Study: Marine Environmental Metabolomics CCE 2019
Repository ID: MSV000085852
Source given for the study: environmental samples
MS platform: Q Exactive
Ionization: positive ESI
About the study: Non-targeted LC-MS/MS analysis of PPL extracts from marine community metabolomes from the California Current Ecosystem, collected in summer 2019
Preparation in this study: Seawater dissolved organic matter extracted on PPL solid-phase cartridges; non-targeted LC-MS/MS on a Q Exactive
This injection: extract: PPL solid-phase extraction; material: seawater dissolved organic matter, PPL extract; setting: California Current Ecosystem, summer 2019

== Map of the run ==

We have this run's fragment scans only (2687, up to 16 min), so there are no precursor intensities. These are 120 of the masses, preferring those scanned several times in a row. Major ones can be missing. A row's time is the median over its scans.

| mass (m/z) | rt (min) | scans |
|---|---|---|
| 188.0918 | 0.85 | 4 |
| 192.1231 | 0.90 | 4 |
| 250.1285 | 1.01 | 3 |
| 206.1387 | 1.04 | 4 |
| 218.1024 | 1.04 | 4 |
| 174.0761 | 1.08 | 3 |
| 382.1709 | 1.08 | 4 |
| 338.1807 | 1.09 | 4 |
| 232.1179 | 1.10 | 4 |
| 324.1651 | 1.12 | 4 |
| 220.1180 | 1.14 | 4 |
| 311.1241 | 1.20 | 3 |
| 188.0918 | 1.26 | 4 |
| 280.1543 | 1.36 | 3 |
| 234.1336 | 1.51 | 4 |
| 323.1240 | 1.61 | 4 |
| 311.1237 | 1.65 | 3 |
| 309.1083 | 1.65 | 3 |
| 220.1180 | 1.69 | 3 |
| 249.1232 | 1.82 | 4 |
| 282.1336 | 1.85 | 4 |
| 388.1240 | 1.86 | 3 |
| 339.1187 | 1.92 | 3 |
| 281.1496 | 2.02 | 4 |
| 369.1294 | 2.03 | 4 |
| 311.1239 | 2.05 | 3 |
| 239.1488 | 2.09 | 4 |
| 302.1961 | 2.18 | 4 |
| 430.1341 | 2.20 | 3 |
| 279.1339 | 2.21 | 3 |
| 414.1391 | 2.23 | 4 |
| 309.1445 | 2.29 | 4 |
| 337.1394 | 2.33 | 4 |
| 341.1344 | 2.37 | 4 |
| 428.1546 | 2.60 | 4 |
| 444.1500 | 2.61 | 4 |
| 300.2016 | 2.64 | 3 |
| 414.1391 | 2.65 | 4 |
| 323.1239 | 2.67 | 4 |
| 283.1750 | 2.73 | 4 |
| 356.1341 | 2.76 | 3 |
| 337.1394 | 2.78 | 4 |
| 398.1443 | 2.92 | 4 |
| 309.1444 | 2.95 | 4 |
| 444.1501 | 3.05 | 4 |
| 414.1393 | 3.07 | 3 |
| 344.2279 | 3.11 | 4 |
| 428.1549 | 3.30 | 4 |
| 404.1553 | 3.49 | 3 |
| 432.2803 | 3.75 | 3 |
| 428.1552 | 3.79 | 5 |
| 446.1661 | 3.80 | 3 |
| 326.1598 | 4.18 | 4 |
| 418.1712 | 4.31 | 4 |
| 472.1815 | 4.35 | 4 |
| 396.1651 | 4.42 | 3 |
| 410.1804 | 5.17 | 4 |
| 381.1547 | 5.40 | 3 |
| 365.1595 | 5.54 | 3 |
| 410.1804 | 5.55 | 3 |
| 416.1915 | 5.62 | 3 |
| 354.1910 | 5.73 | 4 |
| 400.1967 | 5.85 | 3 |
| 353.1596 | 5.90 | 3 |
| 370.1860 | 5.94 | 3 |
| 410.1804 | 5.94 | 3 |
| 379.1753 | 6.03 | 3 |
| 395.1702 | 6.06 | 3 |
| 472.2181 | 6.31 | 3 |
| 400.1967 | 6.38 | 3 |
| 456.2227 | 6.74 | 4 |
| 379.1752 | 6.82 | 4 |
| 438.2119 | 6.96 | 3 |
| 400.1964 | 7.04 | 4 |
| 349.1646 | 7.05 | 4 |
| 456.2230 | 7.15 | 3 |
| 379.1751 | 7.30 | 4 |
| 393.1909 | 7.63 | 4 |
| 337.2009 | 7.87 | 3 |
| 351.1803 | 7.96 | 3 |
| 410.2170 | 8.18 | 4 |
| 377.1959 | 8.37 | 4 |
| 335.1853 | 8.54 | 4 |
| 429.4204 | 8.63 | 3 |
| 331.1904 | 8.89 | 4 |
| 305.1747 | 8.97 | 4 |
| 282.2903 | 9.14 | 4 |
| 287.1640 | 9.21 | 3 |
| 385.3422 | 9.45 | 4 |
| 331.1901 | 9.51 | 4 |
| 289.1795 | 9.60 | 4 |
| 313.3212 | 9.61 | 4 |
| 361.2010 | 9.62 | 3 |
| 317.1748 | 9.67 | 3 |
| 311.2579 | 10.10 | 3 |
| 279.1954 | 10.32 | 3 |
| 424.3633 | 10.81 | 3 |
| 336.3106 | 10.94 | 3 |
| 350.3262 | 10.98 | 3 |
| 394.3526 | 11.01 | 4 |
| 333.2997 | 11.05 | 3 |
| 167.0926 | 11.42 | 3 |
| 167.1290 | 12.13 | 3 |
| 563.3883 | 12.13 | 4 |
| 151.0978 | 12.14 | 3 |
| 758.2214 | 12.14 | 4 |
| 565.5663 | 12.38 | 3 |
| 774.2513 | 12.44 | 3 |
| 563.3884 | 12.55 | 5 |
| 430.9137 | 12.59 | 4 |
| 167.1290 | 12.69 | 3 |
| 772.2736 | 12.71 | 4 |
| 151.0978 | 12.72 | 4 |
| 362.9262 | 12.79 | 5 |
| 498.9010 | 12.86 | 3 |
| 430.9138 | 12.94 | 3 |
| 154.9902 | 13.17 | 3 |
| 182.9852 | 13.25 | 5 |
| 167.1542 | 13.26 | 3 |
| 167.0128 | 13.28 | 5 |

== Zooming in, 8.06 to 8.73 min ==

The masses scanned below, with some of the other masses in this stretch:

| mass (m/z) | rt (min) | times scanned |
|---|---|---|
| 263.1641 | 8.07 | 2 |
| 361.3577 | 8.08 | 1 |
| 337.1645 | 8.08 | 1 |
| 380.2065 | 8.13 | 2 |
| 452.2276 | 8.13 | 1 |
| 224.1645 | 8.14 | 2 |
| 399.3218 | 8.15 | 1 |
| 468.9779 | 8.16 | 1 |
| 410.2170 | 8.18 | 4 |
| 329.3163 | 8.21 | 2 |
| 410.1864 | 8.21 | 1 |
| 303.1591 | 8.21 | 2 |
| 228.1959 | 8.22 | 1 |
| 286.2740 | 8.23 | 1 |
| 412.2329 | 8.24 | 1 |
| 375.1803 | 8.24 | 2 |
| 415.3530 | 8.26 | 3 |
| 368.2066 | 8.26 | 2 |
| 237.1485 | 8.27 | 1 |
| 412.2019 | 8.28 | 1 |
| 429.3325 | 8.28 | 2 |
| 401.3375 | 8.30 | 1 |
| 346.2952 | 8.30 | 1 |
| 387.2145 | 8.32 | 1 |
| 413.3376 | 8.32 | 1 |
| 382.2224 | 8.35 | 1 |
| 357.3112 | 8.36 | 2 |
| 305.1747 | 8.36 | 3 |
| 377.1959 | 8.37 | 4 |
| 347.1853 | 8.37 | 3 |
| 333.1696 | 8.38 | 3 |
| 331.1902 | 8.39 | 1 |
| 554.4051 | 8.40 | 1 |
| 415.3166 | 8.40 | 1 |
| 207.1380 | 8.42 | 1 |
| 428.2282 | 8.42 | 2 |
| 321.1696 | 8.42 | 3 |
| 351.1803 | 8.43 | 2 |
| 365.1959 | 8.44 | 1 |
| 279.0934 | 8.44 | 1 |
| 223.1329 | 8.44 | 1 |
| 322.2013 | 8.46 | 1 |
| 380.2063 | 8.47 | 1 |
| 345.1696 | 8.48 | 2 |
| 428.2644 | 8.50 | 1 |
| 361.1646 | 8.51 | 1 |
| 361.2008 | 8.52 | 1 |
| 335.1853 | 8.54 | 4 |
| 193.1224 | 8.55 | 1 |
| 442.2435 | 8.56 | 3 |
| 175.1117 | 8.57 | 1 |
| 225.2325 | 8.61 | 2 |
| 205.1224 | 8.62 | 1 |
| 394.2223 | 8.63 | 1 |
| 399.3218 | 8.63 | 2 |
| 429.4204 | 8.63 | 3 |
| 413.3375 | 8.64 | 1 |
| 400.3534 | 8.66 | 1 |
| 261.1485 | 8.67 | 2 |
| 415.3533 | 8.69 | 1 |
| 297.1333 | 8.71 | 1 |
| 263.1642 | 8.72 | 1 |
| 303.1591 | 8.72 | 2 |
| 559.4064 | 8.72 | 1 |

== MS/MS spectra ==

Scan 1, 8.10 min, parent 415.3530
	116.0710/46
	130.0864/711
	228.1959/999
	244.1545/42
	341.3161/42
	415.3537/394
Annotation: Ion formula probably C23H47N2O4+.
Annotated peaks: m/z 116.0710 C5H10NO2+ | m/z 130.0864 C6H12NO2+ | m/z 228.1959 C13H26NO2+ | m/z 244.1545 C12H22NO4+ | m/z 415.3537 precursor

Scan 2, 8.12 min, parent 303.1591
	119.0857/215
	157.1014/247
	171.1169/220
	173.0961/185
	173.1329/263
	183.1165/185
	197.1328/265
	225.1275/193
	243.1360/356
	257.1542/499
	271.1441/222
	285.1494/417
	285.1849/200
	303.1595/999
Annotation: The ion is C18H23O4+.
Annotated peaks: m/z 119.0857 C9H11+ | m/z 157.1014 C12H13+ | m/z 171.1169 C13H15+ | m/z 173.0961 C12H13O+ | m/z 173.1329 C13H17+ | m/z 183.1165 C14H15+ | m/z 197.1328 C15H17+ | m/z 225.1275 C16H17O+ | m/z 257.1542 C17H21O2+ | m/z 285.1494 C18H21O3+ | m/z 303.1595 precursor

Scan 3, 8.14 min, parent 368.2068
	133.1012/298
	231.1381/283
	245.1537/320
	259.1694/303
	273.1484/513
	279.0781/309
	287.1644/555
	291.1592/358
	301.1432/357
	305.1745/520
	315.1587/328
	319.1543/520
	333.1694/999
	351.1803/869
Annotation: Likely formula C19H26O6 ([M+NH4]+, ion C19H30NO6+).
Annotated peaks: m/z 133.1012 C10H13+ | m/z 231.1381 C15H19O2+ | m/z 245.1537 C16H21O2+ | m/z 259.1694 C17H23O2+ | m/z 273.1484 C17H21O3+ | m/z 287.1644 C18H23O3+ | m/z 291.1592 C17H23O4+ | m/z 319.1543 C18H23O5+ | m/z 351.1803 C19H27O6+

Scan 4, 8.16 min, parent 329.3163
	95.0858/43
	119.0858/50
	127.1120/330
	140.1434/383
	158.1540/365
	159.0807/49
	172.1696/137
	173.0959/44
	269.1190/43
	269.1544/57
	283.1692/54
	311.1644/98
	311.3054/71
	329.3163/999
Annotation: Ion formula probably C19H41N2O2+.
Annotated peaks: m/z 95.0858 C7H11+ | m/z 119.0858 C9H11+ | m/z 127.1120 C8H15O+ | m/z 140.1434 C9H18N+ | m/z 158.1540 C9H20NO+ | m/z 172.1696 C10H22NO+ | m/z 329.3163 precursor

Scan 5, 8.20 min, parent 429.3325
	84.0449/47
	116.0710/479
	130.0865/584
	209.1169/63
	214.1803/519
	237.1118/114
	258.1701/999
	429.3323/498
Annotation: Ion formula probably C23H45N2O5+.
Annotated peaks: m/z 84.0449 C4H6NO+ | m/z 116.0710 C5H10NO2+ | m/z 130.0865 C6H12NO2+ | m/z 214.1803 C12H24NO2+ | m/z 258.1701 C13H24NO4+ | m/z 429.3323 precursor

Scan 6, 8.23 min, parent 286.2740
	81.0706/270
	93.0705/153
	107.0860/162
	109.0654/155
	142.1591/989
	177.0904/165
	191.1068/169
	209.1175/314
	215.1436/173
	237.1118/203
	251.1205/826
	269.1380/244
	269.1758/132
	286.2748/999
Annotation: Ion formula probably C17H36NO2+.

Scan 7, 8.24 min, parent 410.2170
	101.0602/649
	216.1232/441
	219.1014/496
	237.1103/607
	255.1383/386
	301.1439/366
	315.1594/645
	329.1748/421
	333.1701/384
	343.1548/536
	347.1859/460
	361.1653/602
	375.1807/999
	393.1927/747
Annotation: The ion is C21H32NO7+.
Annotated peaks: m/z 101.0602 C5H9O2+ | m/z 216.1232 C10H18NO4+ | m/z 219.1014 C13H15O3+ | m/z 301.1439 C18H21O4+ | m/z 315.1594 C19H23O4+ | m/z 329.1748 C20H25O4+ | m/z 333.1701 C19H25O5+ | m/z 343.1548 C20H23O5+ | m/z 347.1859 C20H27O5+ | m/z 361.1653 C20H25O6+ | m/z 375.1807 C21H27O6+ | m/z 393.1927 C21H29O7+

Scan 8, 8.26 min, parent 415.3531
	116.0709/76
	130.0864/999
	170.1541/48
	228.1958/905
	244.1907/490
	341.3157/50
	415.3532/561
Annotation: Ion formula probably C23H47N2O4+.
Annotated peaks: m/z 116.0709 C5H10NO2+ | m/z 130.0864 C6H12NO2+ | m/z 170.1541 C10H20NO+ | m/z 228.1958 C13H26NO2+ | m/z 244.1907 C13H26NO3+ | m/z 415.3532 precursor

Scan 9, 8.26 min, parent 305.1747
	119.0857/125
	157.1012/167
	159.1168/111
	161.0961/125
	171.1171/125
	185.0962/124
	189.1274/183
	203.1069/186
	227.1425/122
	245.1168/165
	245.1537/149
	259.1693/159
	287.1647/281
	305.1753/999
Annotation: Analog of parthenolide (C=C1C(=O)OC2C1CCC(C)=CCCC1(C)OC21); mass difference +56.0262, +C3H4O. So [M+H]+ of C18H24O4. Treat the relationship as a lead only.
Annotated peaks: m/z 119.0857 C9H11+ | m/z 157.1012 C12H13+ | m/z 159.1168 C12H15+ | m/z 161.0961 C11H13O+ | m/z 171.1171 C13H15+ | m/z 185.0962 C13H13O+ | m/z 189.1274 C13H17O+ | m/z 203.1069 C13H15O2+ | m/z 245.1537 C16H21O2+ | m/z 259.1693 C17H23O2+ | m/z 287.1647 C18H23O3+ | m/z 305.1753 precursor

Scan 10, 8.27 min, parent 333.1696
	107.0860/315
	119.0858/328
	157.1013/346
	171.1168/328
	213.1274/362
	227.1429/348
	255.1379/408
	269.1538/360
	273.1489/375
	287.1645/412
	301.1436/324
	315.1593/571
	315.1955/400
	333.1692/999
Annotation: The ion is C19H25O5+.
Annotated peaks: m/z 107.0860 C8H11+ | m/z 119.0858 C9H11+ | m/z 157.1013 C12H13+ | m/z 171.1168 C13H15+ | m/z 213.1274 C15H17O+ | m/z 227.1429 C16H19O+ | m/z 255.1379 C17H19O2+ | m/z 269.1538 C18H21O2+ | m/z 273.1489 C17H21O3+ | m/z 287.1645 C18H23O3+ | m/z 301.1436 C18H21O4+ | m/z 315.1593 C19H23O4+ | m/z 333.1692 precursor

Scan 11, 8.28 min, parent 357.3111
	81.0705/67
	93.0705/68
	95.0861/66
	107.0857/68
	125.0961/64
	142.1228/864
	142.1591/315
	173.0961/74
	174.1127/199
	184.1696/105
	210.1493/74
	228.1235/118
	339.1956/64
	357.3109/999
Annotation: Likely formula C20H40N2O3 ([M+H]+, ion C20H41N2O3+). Class: Carboxylic acids and derivatives.
Annotated peaks: m/z 81.0705 C6H9+ | m/z 93.0705 C7H9+ | m/z 95.0861 C7H11+ | m/z 107.0857 C8H11+ | m/z 125.0961 C8H13O+ | m/z 142.1228 C8H16NO+ | m/z 142.1591 C9H20N+ | m/z 173.0961 C12H13O+ | m/z 174.1127 C8H16NO3+ | m/z 184.1696 C11H22NO+ | m/z 357.3109 precursor

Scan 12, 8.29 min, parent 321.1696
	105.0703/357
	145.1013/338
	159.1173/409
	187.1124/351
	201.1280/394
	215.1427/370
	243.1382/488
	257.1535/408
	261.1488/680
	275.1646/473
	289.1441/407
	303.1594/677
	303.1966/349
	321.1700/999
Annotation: Likely formula C18H24O5 ([M+H]+, ion C18H25O5+).
Annotated peaks: m/z 105.0703 C8H9+ | m/z 145.1013 C11H13+ | m/z 159.1173 C12H15+ | m/z 187.1124 C13H15O+ | m/z 201.1280 C14H17O+ | m/z 243.1382 C16H19O2+ | m/z 257.1535 C17H21O2+ | m/z 261.1488 C16H21O3+ | m/z 275.1646 C17H23O3+ | m/z 289.1441 C17H21O4+ | m/z 303.1594 C18H23O4+ | m/z 321.1700 precursor

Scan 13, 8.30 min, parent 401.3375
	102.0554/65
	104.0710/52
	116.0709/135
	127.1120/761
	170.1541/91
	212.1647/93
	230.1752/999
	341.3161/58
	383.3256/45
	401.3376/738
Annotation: Ion formula probably C22H45N2O4+.
Annotated peaks: m/z 102.0554 C4H8NO2+ | m/z 104.0710 C4H10NO2+ | m/z 116.0709 C5H10NO2+ | m/z 127.1120 C8H15O+ | m/z 170.1541 C10H20NO+ | m/z 212.1647 C12H22NO2+ | m/z 230.1752 C12H24NO3+ | m/z 401.3376 precursor

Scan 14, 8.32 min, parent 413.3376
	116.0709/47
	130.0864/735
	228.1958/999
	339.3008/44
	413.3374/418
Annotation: Ion formula probably C23H45N2O4+.
Annotated peaks: m/z 116.0709 C5H10NO2+ | m/z 130.0864 C6H12NO2+ | m/z 228.1958 C13H26NO2+ | m/z 339.3008 C20H39N2O2+ | m/z 413.3374 precursor

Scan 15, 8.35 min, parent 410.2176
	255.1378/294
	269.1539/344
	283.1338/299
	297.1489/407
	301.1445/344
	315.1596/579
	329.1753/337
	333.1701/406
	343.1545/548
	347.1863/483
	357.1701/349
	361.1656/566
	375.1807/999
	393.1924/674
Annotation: Likely formula C21H28O7 ([M+NH4]+, ion C21H32NO7+).
Annotated peaks: m/z 269.1539 C18H21O2+ | m/z 283.1338 C18H19O3+ | m/z 297.1489 C19H21O3+ | m/z 301.1445 C18H21O4+ | m/z 315.1596 C19H23O4+ | m/z 329.1753 C20H25O4+ | m/z 333.1701 C19H25O5+ | m/z 343.1545 C20H23O5+ | m/z 347.1863 C20H27O5+ | m/z 357.1701 C21H25O5+ | m/z 361.1656 C20H25O6+ | m/z 375.1807 C21H27O6+ | m/z 393.1924 C21H29O7+

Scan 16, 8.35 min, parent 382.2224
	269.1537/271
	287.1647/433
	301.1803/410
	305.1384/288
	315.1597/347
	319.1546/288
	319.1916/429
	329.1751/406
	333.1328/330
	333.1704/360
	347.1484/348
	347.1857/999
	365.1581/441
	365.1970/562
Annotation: Likely formula C20H28O6 ([M+NH4]+, ion C20H32NO6+).
Annotated peaks: m/z 269.1537 C18H21O2+ | m/z 287.1647 C18H23O3+ | m/z 301.1803 C19H25O3+ | m/z 305.1384 C17H21O5+ | m/z 315.1597 C19H23O4+ | m/z 319.1546 C18H23O5+ | m/z 319.1916 C19H27O4+ | m/z 329.1751 C20H25O4+ | m/z 333.1704 C19H25O5+ | m/z 347.1857 C20H27O5+ | m/z 365.1970 C20H29O6+

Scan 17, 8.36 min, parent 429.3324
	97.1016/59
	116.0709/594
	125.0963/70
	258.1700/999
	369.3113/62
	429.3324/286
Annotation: Ion formula probably C23H45N2O5+.
Annotated peaks: m/z 97.1016 C7H13+ | m/z 116.0709 C5H10NO2+ | m/z 125.0963 C8H13O+ | m/z 258.1700 C13H24NO4+ | m/z 369.3113 C21H41N2O3+ | m/z 429.3324 precursor

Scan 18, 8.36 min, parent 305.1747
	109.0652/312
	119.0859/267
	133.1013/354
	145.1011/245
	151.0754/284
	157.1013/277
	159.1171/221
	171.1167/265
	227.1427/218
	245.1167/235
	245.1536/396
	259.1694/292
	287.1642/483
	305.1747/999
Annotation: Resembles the [M+H]+ spectrum of parthenolide (C=C1C(=O)OC2C1CCC(C)=CCCC1(C)OC21, m/z 249.1485); the precursor differs by +C3H4O. Likely C18H24O4, observed as [M+H]+. The scaffold is a hypothesis.
Annotated peaks: m/z 109.0652 C7H9O+ | m/z 119.0859 C9H11+ | m/z 133.1013 C10H13+ | m/z 145.1011 C11H13+ | m/z 151.0754 C9H11O2+ | m/z 157.1013 C12H13+ | m/z 159.1171 C12H15+ | m/z 171.1167 C13H15+ | m/z 245.1536 C16H21O2+ | m/z 259.1694 C17H23O2+ | m/z 287.1642 C18H23O3+ | m/z 305.1747 precursor

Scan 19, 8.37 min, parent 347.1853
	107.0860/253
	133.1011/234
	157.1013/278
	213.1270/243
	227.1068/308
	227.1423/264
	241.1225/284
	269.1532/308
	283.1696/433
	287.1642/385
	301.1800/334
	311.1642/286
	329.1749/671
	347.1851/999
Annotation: The ion is C20H27O5+.
Annotated peaks: m/z 107.0860 C8H11+ | m/z 133.1011 C10H13+ | m/z 157.1013 C12H13+ | m/z 227.1068 C15H15O2+ | m/z 241.1225 C16H17O2+ | m/z 283.1696 C19H23O2+ | m/z 287.1642 C18H23O3+ | m/z 301.1800 C19H25O3+ | m/z 311.1642 C20H23O3+ | m/z 329.1749 C20H25O4+ | m/z 347.1851 precursor

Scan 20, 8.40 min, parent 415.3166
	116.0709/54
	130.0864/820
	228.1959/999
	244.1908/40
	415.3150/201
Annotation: Ion C22H43N2O5+; neutral C22H42N2O5, RDBE 3; structure open.
Annotated peaks: m/z 116.0709 C5H10NO2+ | m/z 130.0864 C6H12NO2+ | m/z 228.1959 C13H26NO2+ | m/z 244.1908 C13H26NO3+ | m/z 415.3150 precursor

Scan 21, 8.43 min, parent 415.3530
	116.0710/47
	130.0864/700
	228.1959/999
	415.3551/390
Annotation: Ion formula probably C23H47N2O4+.
Annotated peaks: m/z 116.0710 C5H10NO2+ | m/z 130.0864 C6H12NO2+ | m/z 228.1959 C13H26NO2+ | m/z 415.3551 precursor

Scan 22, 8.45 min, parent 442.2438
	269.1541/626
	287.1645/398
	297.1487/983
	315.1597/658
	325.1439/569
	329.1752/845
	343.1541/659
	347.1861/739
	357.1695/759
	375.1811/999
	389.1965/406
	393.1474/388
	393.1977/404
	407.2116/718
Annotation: Likely formula C22H32O8 ([M+NH4]+, ion C22H36NO8+).
Annotated peaks: m/z 297.1487 C19H21O3+ | m/z 315.1597 C19H23O4+ | m/z 325.1439 C20H21O4+ | m/z 329.1752 C20H25O4+ | m/z 343.1541 C20H23O5+ | m/z 347.1861 C20H27O5+ | m/z 375.1811 C21H27O6+ | m/z 389.1965 C22H29O6+

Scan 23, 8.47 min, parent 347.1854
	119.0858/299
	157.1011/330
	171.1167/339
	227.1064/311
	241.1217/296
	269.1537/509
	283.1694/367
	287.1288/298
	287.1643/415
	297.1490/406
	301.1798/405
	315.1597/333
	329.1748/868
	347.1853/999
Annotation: The ion is C20H27O5+.
Annotated peaks: m/z 119.0858 C9H11+ | m/z 157.1011 C12H13+ | m/z 171.1167 C13H15+ | m/z 227.1064 C15H15O2+ | m/z 269.1537 C18H21O2+ | m/z 283.1694 C19H23O2+ | m/z 287.1288 C17H19O4+ | m/z 287.1643 C18H23O3+ | m/z 297.1490 C19H21O3+ | m/z 301.1798 C19H25O3+ | m/z 315.1597 C19H23O4+ | m/z 329.1748 C20H25O4+ | m/z 347.1853 precursor

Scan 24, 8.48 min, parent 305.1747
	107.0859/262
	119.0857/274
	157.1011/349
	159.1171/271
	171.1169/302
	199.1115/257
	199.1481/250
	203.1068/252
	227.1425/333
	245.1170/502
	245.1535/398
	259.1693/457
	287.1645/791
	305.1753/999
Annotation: The ion is C18H25O4+.
Annotated peaks: m/z 107.0859 C8H11+ | m/z 119.0857 C9H11+ | m/z 157.1011 C12H13+ | m/z 159.1171 C12H15+ | m/z 171.1169 C13H15+ | m/z 199.1115 C14H15O+ | m/z 199.1481 C15H19+ | m/z 203.1068 C13H15O2+ | m/z 245.1535 C16H21O2+ | m/z 259.1693 C17H23O2+ | m/z 287.1645 C18H23O3+ | m/z 305.1753 precursor

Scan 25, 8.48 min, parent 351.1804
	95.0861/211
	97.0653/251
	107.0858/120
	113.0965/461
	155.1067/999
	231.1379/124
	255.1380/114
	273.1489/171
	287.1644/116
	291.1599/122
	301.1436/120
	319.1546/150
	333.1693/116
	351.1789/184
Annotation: The ion is C19H27O6+.
Annotated peaks: m/z 95.0861 C7H11+ | m/z 97.0653 C6H9O+ | m/z 107.0858 C8H11+ | m/z 113.0965 C7H13O+ | m/z 155.1067 C9H15O2+ | m/z 231.1379 C15H19O2+ | m/z 255.1380 C17H19O2+ | m/z 273.1489 C17H21O3+ | m/z 287.1644 C18H23O3+ | m/z 291.1599 C17H23O4+ | m/z 301.1436 C18H21O4+ | m/z 319.1546 C18H23O5+ | m/z 351.1789 precursor

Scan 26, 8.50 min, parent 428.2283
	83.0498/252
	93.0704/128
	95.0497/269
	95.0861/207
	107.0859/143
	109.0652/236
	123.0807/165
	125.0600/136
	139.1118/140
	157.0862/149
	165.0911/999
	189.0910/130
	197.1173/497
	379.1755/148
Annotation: Likely formula C21H30O8 ([M+NH4]+, ion C21H34NO8+).
Annotated peaks: m/z 83.0498 C5H7O+ | m/z 93.0704 C7H9+ | m/z 95.0497 C6H7O+ | m/z 95.0861 C7H11+ | m/z 107.0859 C8H11+ | m/z 109.0652 C7H9O+ | m/z 123.0807 C8H11O+ | m/z 125.0600 C7H9O2+ | m/z 139.1118 C9H15O+ | m/z 157.0862 C8H13O3+ | m/z 165.0911 C10H13O2+ | m/z 189.0910 C12H13O2+ | m/z 197.1173 C11H17O3+ | m/z 379.1755 C20H27O7+

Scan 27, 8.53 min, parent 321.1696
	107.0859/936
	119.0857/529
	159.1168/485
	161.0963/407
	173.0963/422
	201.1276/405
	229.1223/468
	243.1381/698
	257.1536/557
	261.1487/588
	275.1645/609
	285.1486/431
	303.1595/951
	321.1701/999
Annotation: Likely formula C18H24O5 ([M+H]+, ion C18H25O5+).
Annotated peaks: m/z 107.0859 C8H11+ | m/z 119.0857 C9H11+ | m/z 159.1168 C12H15+ | m/z 161.0963 C11H13O+ | m/z 173.0963 C12H13O+ | m/z 201.1276 C14H17O+ | m/z 229.1223 C15H17O2+ | m/z 243.1381 C16H19O2+ | m/z 257.1536 C17H21O2+ | m/z 261.1487 C16H21O3+ | m/z 275.1645 C17H23O3+ | m/z 285.1486 C18H21O3+ | m/z 303.1595 C18H23O4+ | m/z 321.1701 precursor

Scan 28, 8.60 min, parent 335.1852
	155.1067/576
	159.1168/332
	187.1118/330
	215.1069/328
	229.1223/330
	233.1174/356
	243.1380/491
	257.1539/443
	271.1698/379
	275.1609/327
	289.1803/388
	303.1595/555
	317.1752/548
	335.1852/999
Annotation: The ion is C19H27O5+.
Annotated peaks: m/z 155.1067 C9H15O2+ | m/z 159.1168 C12H15+ | m/z 187.1118 C13H15O+ | m/z 215.1069 C14H15O2+ | m/z 229.1223 C15H17O2+ | m/z 233.1174 C14H17O3+ | m/z 243.1380 C16H19O2+ | m/z 257.1539 C17H21O2+ | m/z 271.1698 C18H23O2+ | m/z 289.1803 C18H25O3+ | m/z 303.1595 C18H23O4+ | m/z 317.1752 C19H25O4+ | m/z 335.1852 precursor

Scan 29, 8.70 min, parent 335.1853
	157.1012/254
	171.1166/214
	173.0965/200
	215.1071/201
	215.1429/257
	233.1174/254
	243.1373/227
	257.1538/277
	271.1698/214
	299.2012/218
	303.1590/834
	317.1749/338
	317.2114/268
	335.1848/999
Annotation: The ion is C19H27O5+.
Annotated peaks: m/z 157.1012 C12H13+ | m/z 171.1166 C13H15+ | m/z 173.0965 C12H13O+ | m/z 215.1071 C14H15O2+ | m/z 215.1429 C15H19O+ | m/z 233.1174 C14H17O3+ | m/z 257.1538 C17H21O2+ | m/z 271.1698 C18H23O2+ | m/z 303.1590 C18H23O4+ | m/z 317.1749 C19H25O4+ | m/z 335.1848 precursor

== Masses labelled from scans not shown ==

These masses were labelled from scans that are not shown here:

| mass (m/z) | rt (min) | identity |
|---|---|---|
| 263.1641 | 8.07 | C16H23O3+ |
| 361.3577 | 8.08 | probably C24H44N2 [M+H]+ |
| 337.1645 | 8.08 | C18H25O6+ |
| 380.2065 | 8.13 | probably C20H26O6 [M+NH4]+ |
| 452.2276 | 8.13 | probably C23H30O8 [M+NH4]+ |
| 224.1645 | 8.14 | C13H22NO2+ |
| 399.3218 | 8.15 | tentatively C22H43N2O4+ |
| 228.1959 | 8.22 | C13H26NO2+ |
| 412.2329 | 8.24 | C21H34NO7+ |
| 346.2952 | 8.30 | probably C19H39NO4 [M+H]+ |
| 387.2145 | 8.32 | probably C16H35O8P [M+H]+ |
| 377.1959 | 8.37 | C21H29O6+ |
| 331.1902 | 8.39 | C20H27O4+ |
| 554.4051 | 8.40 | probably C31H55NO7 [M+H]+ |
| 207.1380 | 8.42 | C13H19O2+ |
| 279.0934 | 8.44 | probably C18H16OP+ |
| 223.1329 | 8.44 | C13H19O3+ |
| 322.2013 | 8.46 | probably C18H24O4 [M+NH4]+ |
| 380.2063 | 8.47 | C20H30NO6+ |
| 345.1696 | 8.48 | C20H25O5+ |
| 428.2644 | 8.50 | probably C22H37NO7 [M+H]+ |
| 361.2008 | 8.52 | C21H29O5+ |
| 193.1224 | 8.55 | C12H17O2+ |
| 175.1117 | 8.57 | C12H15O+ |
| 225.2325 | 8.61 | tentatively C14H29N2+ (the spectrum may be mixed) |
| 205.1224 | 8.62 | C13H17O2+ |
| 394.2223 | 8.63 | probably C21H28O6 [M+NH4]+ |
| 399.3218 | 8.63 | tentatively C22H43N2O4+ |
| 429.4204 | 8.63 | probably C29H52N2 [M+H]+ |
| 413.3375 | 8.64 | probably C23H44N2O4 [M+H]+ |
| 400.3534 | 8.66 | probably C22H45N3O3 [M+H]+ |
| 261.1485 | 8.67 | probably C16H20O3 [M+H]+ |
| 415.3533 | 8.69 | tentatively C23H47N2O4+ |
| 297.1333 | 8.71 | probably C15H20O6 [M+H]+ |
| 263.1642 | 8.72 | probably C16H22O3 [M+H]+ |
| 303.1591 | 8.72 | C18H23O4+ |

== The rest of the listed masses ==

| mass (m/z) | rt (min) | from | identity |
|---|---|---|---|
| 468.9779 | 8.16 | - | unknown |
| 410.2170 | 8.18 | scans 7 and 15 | probably C21H28O7 [M+NH4]+ |
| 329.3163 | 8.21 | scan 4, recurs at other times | tentatively C19H41N2O2+ (perhaps background, or a peak's tail) |
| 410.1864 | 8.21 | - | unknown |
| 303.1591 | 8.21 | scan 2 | C18H23O4+ |
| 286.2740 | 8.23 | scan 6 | tentatively C17H36NO2+ |
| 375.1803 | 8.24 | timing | probably [M+H-H2O]+ of the molecule that gives 410.2170 (C21H28O7) |
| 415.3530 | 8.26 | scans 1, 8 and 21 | tentatively C23H47N2O4+ |
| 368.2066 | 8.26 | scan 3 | probably C19H26O6 [M+NH4]+ |
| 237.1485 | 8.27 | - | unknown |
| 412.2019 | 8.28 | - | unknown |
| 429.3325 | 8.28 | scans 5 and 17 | tentatively C23H45N2O5+ |
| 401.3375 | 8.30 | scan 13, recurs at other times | tentatively C22H45N2O4+ (perhaps background, or a peak's tail) |
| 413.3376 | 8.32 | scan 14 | tentatively C23H45N2O4+ |
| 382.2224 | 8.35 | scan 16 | probably C20H28O6 [M+NH4]+ |
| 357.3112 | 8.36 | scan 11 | probably C20H40N2O3 [M+H]+ |
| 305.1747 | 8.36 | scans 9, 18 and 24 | probably C18H24O4 [M+H]+ |
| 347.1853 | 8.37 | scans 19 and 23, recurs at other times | C20H27O5+ (perhaps background, or a peak's tail) |
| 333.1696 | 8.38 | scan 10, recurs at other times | C19H25O5+ (perhaps background, or a peak's tail) |
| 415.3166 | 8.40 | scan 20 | C22H43N2O5+ |
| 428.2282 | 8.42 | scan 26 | probably C21H30O8 [M+NH4]+ |
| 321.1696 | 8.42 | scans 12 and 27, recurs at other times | probably C18H24O5 [M+H]+ (perhaps background, or a peak's tail) |
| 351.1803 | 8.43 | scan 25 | C19H27O6+ |
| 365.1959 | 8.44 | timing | probably [M+H]+ of the molecule that gives 382.2224 (C20H28O6) |
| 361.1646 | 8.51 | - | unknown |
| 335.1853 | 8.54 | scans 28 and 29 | C19H27O5+ |
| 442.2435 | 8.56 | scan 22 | probably C22H32O8 [M+NH4]+ |
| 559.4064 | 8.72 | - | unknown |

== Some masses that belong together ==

- At 8.18 min, 2 masses probably come from one molecule, C21H28O7: 410.2170 [M+NH4]+ and 375.1803 [M+H-H2O]+.
- At 8.35 min, 2 masses probably come from one molecule, C20H28O6: 382.2224 [M+NH4]+ and 365.1959 [M+H]+.